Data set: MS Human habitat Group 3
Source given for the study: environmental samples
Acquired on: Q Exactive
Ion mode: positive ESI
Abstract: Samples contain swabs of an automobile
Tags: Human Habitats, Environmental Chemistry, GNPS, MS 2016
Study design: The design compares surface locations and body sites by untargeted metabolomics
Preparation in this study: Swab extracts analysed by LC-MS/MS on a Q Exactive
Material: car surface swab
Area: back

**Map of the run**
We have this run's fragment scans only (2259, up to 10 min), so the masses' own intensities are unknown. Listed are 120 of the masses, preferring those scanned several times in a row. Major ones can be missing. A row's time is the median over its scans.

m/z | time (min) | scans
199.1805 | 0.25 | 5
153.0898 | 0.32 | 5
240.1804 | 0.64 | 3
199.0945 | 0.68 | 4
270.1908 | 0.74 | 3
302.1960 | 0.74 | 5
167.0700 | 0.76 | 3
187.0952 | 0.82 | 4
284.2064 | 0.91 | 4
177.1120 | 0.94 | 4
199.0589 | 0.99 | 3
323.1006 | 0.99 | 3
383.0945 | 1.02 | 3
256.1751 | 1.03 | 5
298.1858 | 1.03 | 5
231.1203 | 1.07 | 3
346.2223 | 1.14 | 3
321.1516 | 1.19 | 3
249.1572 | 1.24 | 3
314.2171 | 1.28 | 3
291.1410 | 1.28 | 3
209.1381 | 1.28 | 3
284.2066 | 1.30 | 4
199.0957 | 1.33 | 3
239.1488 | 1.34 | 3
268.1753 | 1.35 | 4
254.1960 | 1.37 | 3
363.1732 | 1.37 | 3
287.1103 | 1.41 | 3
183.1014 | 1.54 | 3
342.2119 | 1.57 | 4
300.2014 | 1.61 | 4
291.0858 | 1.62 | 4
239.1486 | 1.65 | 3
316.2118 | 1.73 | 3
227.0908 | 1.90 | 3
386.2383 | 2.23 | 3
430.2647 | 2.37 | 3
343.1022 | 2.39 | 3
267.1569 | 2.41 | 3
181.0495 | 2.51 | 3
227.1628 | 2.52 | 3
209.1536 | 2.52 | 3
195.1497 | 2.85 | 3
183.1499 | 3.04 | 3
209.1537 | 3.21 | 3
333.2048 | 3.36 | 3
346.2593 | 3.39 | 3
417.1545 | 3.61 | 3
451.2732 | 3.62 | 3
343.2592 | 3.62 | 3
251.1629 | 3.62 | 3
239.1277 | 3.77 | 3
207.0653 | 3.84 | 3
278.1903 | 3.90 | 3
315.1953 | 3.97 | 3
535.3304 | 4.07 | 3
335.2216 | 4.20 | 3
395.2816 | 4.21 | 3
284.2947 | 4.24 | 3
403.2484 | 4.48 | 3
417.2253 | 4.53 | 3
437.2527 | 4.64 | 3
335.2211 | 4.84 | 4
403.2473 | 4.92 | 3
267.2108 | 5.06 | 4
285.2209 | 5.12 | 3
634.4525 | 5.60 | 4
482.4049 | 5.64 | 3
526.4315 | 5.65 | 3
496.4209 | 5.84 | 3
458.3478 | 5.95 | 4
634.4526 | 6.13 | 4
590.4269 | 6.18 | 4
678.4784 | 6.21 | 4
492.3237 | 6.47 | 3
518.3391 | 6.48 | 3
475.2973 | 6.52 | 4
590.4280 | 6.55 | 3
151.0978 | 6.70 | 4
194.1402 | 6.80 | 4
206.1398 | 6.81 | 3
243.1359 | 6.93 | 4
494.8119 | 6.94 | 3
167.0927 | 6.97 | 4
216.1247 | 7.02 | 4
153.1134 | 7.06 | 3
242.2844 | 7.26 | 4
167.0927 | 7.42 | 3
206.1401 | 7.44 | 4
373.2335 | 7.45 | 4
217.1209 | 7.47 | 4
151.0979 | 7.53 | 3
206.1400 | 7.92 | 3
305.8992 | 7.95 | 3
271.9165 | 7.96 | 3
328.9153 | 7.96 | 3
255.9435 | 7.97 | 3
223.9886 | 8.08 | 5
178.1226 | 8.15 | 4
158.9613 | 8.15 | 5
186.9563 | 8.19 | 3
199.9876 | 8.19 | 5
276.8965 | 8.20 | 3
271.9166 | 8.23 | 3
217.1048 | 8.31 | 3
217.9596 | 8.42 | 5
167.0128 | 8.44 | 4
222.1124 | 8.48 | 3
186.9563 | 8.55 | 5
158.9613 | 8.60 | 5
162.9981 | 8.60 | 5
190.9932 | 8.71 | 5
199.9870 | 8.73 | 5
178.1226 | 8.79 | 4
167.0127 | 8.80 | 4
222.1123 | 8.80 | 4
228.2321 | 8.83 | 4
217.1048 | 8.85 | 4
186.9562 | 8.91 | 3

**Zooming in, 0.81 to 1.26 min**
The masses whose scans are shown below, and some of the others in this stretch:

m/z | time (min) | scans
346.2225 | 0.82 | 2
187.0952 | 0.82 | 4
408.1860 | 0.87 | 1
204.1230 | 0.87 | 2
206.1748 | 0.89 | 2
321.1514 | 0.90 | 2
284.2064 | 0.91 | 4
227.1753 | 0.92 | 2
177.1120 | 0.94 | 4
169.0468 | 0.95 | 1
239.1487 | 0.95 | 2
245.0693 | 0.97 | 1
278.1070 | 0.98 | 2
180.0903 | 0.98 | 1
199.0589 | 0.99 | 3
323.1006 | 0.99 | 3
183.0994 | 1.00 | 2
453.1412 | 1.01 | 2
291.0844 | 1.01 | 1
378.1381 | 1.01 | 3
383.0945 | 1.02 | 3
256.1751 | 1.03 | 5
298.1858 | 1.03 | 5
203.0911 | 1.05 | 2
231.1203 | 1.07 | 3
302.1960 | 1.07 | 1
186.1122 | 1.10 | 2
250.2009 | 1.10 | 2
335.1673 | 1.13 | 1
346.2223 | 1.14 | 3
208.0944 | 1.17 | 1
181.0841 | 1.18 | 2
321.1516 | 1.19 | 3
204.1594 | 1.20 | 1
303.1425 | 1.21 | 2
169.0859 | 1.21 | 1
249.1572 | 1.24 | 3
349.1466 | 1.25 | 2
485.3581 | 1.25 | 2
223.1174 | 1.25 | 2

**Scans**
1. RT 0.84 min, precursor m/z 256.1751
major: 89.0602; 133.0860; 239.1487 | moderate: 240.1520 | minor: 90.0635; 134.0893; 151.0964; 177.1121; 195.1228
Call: Best structure, with high confidence: pentaethylene glycol, OCCOCCOCCOCCOCCO (C10H22O6, [M+NH4]+). Class: Organooxygen compounds.
Chance of each structure for C10H22O6 [M+NH4]+:
- pentaethylene glycol, OCCOCCOCCOCCOCCO 0.91
- something else 0.09
Peaks:
- m/z 89.0602 C4H9O2+
- m/z 151.0964 C6H15O4+
- m/z 177.1121 C8H17O4+
- m/z 195.1228 C8H19O5+ (C2H7NO lost)
- m/z 239.1487 C10H23O6+ (NH3 lost)

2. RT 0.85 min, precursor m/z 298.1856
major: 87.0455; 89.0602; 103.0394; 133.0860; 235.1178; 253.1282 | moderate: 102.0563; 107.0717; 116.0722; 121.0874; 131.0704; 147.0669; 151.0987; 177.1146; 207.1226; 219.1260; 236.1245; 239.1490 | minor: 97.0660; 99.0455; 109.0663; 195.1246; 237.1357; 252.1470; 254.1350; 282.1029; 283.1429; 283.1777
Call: Tentative composition C12H28NO7+.
Peaks:
- m/z 89.0602 C4H9O2+
- m/z 103.0394 C4H7O3+
- m/z 131.0704 C6H11O3+
- m/z 151.0987 C9H13NO+•
- m/z 177.1146 C11H15NO+•
- m/z 207.1226 C9H19O5+ (C3H9NO2 lost)
- m/z 235.1178 C10H19O6+
- m/z 239.1490 C10H23O6+ (C2H5NO lost)
- m/z 253.1282 C10H21O7+ (C2H7N lost)

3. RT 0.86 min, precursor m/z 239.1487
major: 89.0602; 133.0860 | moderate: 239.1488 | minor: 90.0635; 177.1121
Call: Elutes with scan 1, and together they fit one molecule, C10H22O6, as [M+NH4]+ there and [M+H]+ here. That would make the ion C10H23O6+.
Peaks:
- m/z 89.0602 C4H9O2+
- m/z 177.1121 C8H17O4+ (C2H6O2 lost)
- m/z 239.1488 precursor

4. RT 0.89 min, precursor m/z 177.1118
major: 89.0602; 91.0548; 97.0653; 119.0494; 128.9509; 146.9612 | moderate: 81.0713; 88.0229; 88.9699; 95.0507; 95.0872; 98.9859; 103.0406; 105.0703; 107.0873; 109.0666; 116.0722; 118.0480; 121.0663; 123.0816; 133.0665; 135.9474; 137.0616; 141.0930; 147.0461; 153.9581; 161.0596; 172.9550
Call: Tentative composition C8H17O4+. Much of the strong signal is not assigned to this ion.

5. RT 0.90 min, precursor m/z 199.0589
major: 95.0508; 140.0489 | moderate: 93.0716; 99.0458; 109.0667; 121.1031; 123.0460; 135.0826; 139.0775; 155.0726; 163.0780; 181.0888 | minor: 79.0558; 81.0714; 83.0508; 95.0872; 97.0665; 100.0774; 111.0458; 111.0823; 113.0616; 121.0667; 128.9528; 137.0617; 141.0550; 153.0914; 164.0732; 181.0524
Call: The ion is C9H11O5+. A better scan would help confirm this. Much of the strong signal is not assigned to this ion.

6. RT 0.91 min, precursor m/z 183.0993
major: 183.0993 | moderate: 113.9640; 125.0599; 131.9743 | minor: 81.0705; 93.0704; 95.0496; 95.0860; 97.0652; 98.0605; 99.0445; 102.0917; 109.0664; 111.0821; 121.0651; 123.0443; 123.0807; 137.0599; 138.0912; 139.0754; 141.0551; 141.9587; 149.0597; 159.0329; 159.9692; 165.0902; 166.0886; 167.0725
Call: Neutral losses: H2O to 165.0902. Fragments with one fitting formula: 123.0443 C7H7O2+, 102.0917 C5H12NO+.

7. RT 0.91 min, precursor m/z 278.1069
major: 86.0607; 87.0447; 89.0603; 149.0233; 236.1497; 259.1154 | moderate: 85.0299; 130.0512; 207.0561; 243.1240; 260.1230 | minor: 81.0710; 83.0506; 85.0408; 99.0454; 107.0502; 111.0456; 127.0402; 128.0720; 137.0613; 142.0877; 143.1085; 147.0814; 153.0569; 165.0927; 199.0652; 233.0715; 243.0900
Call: Fragments with one fitting formula: 107.0502 C7H7O+, 89.0603 C4H9O2+, 87.0447 C4H7O2+, 86.0607 C4H8NO+.

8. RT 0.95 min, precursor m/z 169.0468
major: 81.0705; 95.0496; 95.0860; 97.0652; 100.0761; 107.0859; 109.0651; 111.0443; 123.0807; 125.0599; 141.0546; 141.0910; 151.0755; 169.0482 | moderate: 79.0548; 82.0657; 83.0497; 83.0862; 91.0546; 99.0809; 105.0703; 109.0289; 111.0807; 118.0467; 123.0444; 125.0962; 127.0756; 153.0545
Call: Tentative composition C6H10NaO4+. This spectrum alone may not be enough to confirm it. Much of the strong signal is not assigned to this ion.

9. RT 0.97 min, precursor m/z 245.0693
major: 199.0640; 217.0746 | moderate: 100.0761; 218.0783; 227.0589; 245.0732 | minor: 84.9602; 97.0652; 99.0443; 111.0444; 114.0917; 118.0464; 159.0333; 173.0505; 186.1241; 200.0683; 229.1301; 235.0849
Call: Reads as metal adduct ion. A better scan would help confirm this.

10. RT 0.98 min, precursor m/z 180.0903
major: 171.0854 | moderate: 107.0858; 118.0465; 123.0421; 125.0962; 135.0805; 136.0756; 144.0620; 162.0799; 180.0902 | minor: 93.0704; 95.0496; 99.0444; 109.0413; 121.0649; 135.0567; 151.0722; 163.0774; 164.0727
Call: Neutral losses: H2O to 162.0799. Fragments with one fitting formula: 107.0858 C8H11+.

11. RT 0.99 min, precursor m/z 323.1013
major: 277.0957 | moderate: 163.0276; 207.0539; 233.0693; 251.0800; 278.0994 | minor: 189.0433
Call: Reads as metal adduct ion.

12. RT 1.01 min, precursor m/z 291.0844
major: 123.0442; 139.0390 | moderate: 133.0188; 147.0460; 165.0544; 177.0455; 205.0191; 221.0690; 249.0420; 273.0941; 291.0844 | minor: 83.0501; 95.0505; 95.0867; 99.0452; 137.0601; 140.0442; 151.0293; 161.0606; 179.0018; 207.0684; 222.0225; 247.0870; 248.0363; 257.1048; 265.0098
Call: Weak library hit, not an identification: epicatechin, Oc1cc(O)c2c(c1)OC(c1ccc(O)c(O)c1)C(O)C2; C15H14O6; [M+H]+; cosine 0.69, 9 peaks. Fragments with one fitting formula: 83.0501 C5H7O+.

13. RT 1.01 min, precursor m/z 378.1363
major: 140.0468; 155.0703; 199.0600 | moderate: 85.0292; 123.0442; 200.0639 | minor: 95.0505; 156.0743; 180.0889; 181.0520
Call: [M+NH4]+ of C15H20O10: Glucosyringic acid, COc1cc(C(=O)O)cc(OC)c1OC1OC(CO)C(O)C(O)C1O, or an isomer much like it.
Chance of each structure for C15H20O10 [M+NH4]+:
- Glucosyringic acid, COc1cc(C(=O)O)cc(OC)c1OC1OC(CO)C(O)C(O)C1O 0.40
- Benzoic acid + 1O, 2MeO, O-Hex, COc1cc(C(=O)OC2OC(CO)C(O)C(O)C2O)cc(OC)c1O 0.12
- something else 0.48
Peaks:
- m/z 85.0292 C4H5O2+
- m/z 123.0442 C7H7O2+
- m/z 140.0468 C7H8O3+•
- m/z 155.0703 C8H11O3+
- m/z 199.0600 C9H11O5+

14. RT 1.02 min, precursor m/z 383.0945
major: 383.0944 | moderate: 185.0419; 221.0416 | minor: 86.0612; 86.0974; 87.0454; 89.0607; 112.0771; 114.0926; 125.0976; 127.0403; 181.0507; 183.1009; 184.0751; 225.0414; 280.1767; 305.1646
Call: Appears at about the same time as scan 13, and the two masses fit one molecule, C15H20O10, as [M+NH4]+ there and [M+Na]+ here. That would make the ion C15H20NaO10+.
Peaks:
- m/z 89.0607 C4H9O2+
- m/z 181.0507 C9H9O4+
- m/z 183.1009 C10H15O3+
- m/z 185.0419 C6H10NaO5+
- m/z 221.0416 C9H10NaO5+
- m/z 383.0944 precursor

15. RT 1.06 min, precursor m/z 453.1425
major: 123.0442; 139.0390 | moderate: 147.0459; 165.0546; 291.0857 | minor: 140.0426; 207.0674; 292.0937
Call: [M+H]+ of C21H24O11; a weak lead is Catechin 7-O-glucopyranoside, OCC1OC(Oc2cc(O)c3c(c2)OC(c2ccc(O)c(O)c2)C(O)C3)C(O)C(O)C1O or something close to it. Class: Flavonoids.
Peaks:
- m/z 123.0442 C7H7O2+
- m/z 139.0390 C7H7O3+
- m/z 165.0546 C9H9O3+
- m/z 291.0857 C15H15O6+

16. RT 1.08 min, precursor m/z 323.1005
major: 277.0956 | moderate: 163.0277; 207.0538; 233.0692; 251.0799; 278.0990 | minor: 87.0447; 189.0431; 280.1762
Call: Reads as metal adduct ion.

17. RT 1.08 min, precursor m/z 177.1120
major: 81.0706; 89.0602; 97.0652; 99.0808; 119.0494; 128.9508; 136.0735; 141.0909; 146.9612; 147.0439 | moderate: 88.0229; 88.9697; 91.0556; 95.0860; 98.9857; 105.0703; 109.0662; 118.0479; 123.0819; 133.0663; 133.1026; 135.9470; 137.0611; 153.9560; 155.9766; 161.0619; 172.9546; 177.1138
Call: Tentative composition C8H17O4+.

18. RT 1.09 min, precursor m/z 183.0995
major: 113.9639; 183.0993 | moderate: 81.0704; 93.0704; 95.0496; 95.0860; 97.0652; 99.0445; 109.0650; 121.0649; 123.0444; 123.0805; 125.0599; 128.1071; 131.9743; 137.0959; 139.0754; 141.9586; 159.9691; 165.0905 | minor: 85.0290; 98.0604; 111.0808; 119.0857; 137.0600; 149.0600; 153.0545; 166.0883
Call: Fragments with one fitting formula: 123.0444 C7H7O2+, 111.0808 C7H11O+.

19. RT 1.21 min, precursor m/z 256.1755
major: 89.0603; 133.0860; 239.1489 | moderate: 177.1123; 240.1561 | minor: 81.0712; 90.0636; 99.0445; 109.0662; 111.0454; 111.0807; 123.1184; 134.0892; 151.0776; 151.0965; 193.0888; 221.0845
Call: [M+NH4]+ of C10H22O6, probably pentaethylene glycol, OCCOCCOCCOCCOCCO.
Chance of each structure for C10H22O6 [M+NH4]+:
- pentaethylene glycol, OCCOCCOCCOCCOCCO 0.87
- something else 0.13
Peaks:
- m/z 89.0603 C4H9O2+
- m/z 99.0445 C5H7O2+
- m/z 111.0807 C7H11O+
- m/z 151.0965 C6H15O4+
- m/z 177.1123 C8H17O4+
- m/z 239.1489 C10H23O6+ (NH3 lost)

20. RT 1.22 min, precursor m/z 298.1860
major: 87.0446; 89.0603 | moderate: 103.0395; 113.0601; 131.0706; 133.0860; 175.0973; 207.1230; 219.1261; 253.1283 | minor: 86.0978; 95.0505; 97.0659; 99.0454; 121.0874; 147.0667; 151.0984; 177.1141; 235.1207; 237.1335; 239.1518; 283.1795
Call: C12H28NO7+; most likely C12H24O7 as [M+NH4]+. No structure assigned.
Peaks:
- m/z 87.0446 C4H7O2+
- m/z 89.0603 C4H9O2+
- m/z 97.0659 C6H9O+
- m/z 103.0395 C4H7O3+
- m/z 113.0601 C6H9O2+
- m/z 131.0706 C6H11O3+
- m/z 207.1230 C9H19O5+ (C3H9NO2 lost)
- m/z 237.1335 C10H21O6+ (C2H7NO lost)
- m/z 253.1283 C10H21O7+ (C2H7N lost)

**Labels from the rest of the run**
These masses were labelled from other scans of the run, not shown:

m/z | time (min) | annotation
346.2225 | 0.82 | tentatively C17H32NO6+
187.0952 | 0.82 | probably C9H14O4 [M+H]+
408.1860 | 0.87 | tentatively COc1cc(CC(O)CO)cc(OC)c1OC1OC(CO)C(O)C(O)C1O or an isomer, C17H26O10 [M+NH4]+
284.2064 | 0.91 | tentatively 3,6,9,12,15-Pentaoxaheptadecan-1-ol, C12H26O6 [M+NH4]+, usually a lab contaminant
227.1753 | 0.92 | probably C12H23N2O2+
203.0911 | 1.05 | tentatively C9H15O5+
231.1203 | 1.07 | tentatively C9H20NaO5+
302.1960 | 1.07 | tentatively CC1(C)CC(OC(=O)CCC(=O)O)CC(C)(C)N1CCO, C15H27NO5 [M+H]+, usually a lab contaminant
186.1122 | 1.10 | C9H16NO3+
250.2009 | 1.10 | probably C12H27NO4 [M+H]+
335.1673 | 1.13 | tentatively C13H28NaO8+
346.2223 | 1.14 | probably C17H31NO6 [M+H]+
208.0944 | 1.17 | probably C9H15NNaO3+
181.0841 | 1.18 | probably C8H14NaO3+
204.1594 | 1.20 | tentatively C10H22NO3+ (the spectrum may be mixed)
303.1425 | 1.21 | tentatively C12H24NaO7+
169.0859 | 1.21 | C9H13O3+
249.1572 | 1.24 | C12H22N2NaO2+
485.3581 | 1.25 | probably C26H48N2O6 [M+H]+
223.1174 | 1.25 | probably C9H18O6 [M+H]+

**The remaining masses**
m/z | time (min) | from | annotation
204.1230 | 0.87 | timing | probably [M+NH4]+ of the molecule that gives 187.0952 (C9H14O4)
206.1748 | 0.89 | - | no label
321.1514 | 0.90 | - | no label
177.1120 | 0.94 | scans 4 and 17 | tentatively C8H17O4+ (the spectrum may be mixed)
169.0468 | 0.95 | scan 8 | tentatively C6H10NaO4+ (the spectrum may be mixed)
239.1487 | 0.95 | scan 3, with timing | probably [M+H]+ of the molecule that gives 256.1751 (pentaethylene glycol), usually a lab contaminant
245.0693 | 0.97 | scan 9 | probably a metal adduct ion
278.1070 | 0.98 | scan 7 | no label
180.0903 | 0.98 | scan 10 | no label
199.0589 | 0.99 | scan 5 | probably C9H11O5+ (the spectrum may be mixed)
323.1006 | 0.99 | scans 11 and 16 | probably a metal adduct ion
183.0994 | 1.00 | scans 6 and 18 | no label
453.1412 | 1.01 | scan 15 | tentatively Catechin 7-O-glucopyranoside or an isomer, C21H24O11 [M+H]+
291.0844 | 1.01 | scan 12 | no label
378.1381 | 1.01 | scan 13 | Glucosyringic acid or an isomer, C15H20O10 [M+NH4]+
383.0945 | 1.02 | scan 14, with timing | probably [M+Na]+ of the molecule that gives 378.1381 (Glucosyringic acid or an isomer)
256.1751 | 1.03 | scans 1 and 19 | pentaethylene glycol, C10H22O6 [M+NH4]+, usually a lab contaminant
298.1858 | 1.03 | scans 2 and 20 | probably C12H24O7 [M+NH4]+
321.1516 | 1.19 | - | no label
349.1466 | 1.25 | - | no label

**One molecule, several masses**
- At 0.82 min, 2 masses probably come from one molecule, C9H14O4: 187.0952 [M+H]+ and 204.1230 [M+NH4]+.
- At 1.01 min, 2 masses probably come from one molecule, Glucosyringic acid or an isomer (C15H20O10): 378.1381 [M+NH4]+ and 383.0945 [M+Na]+.
- At 1.03 min, 2 masses probably come from one molecule, pentaethylene glycol (C10H22O6), usually a lab contaminant: 256.1751 [M+NH4]+ and 239.1487 [M+H]+.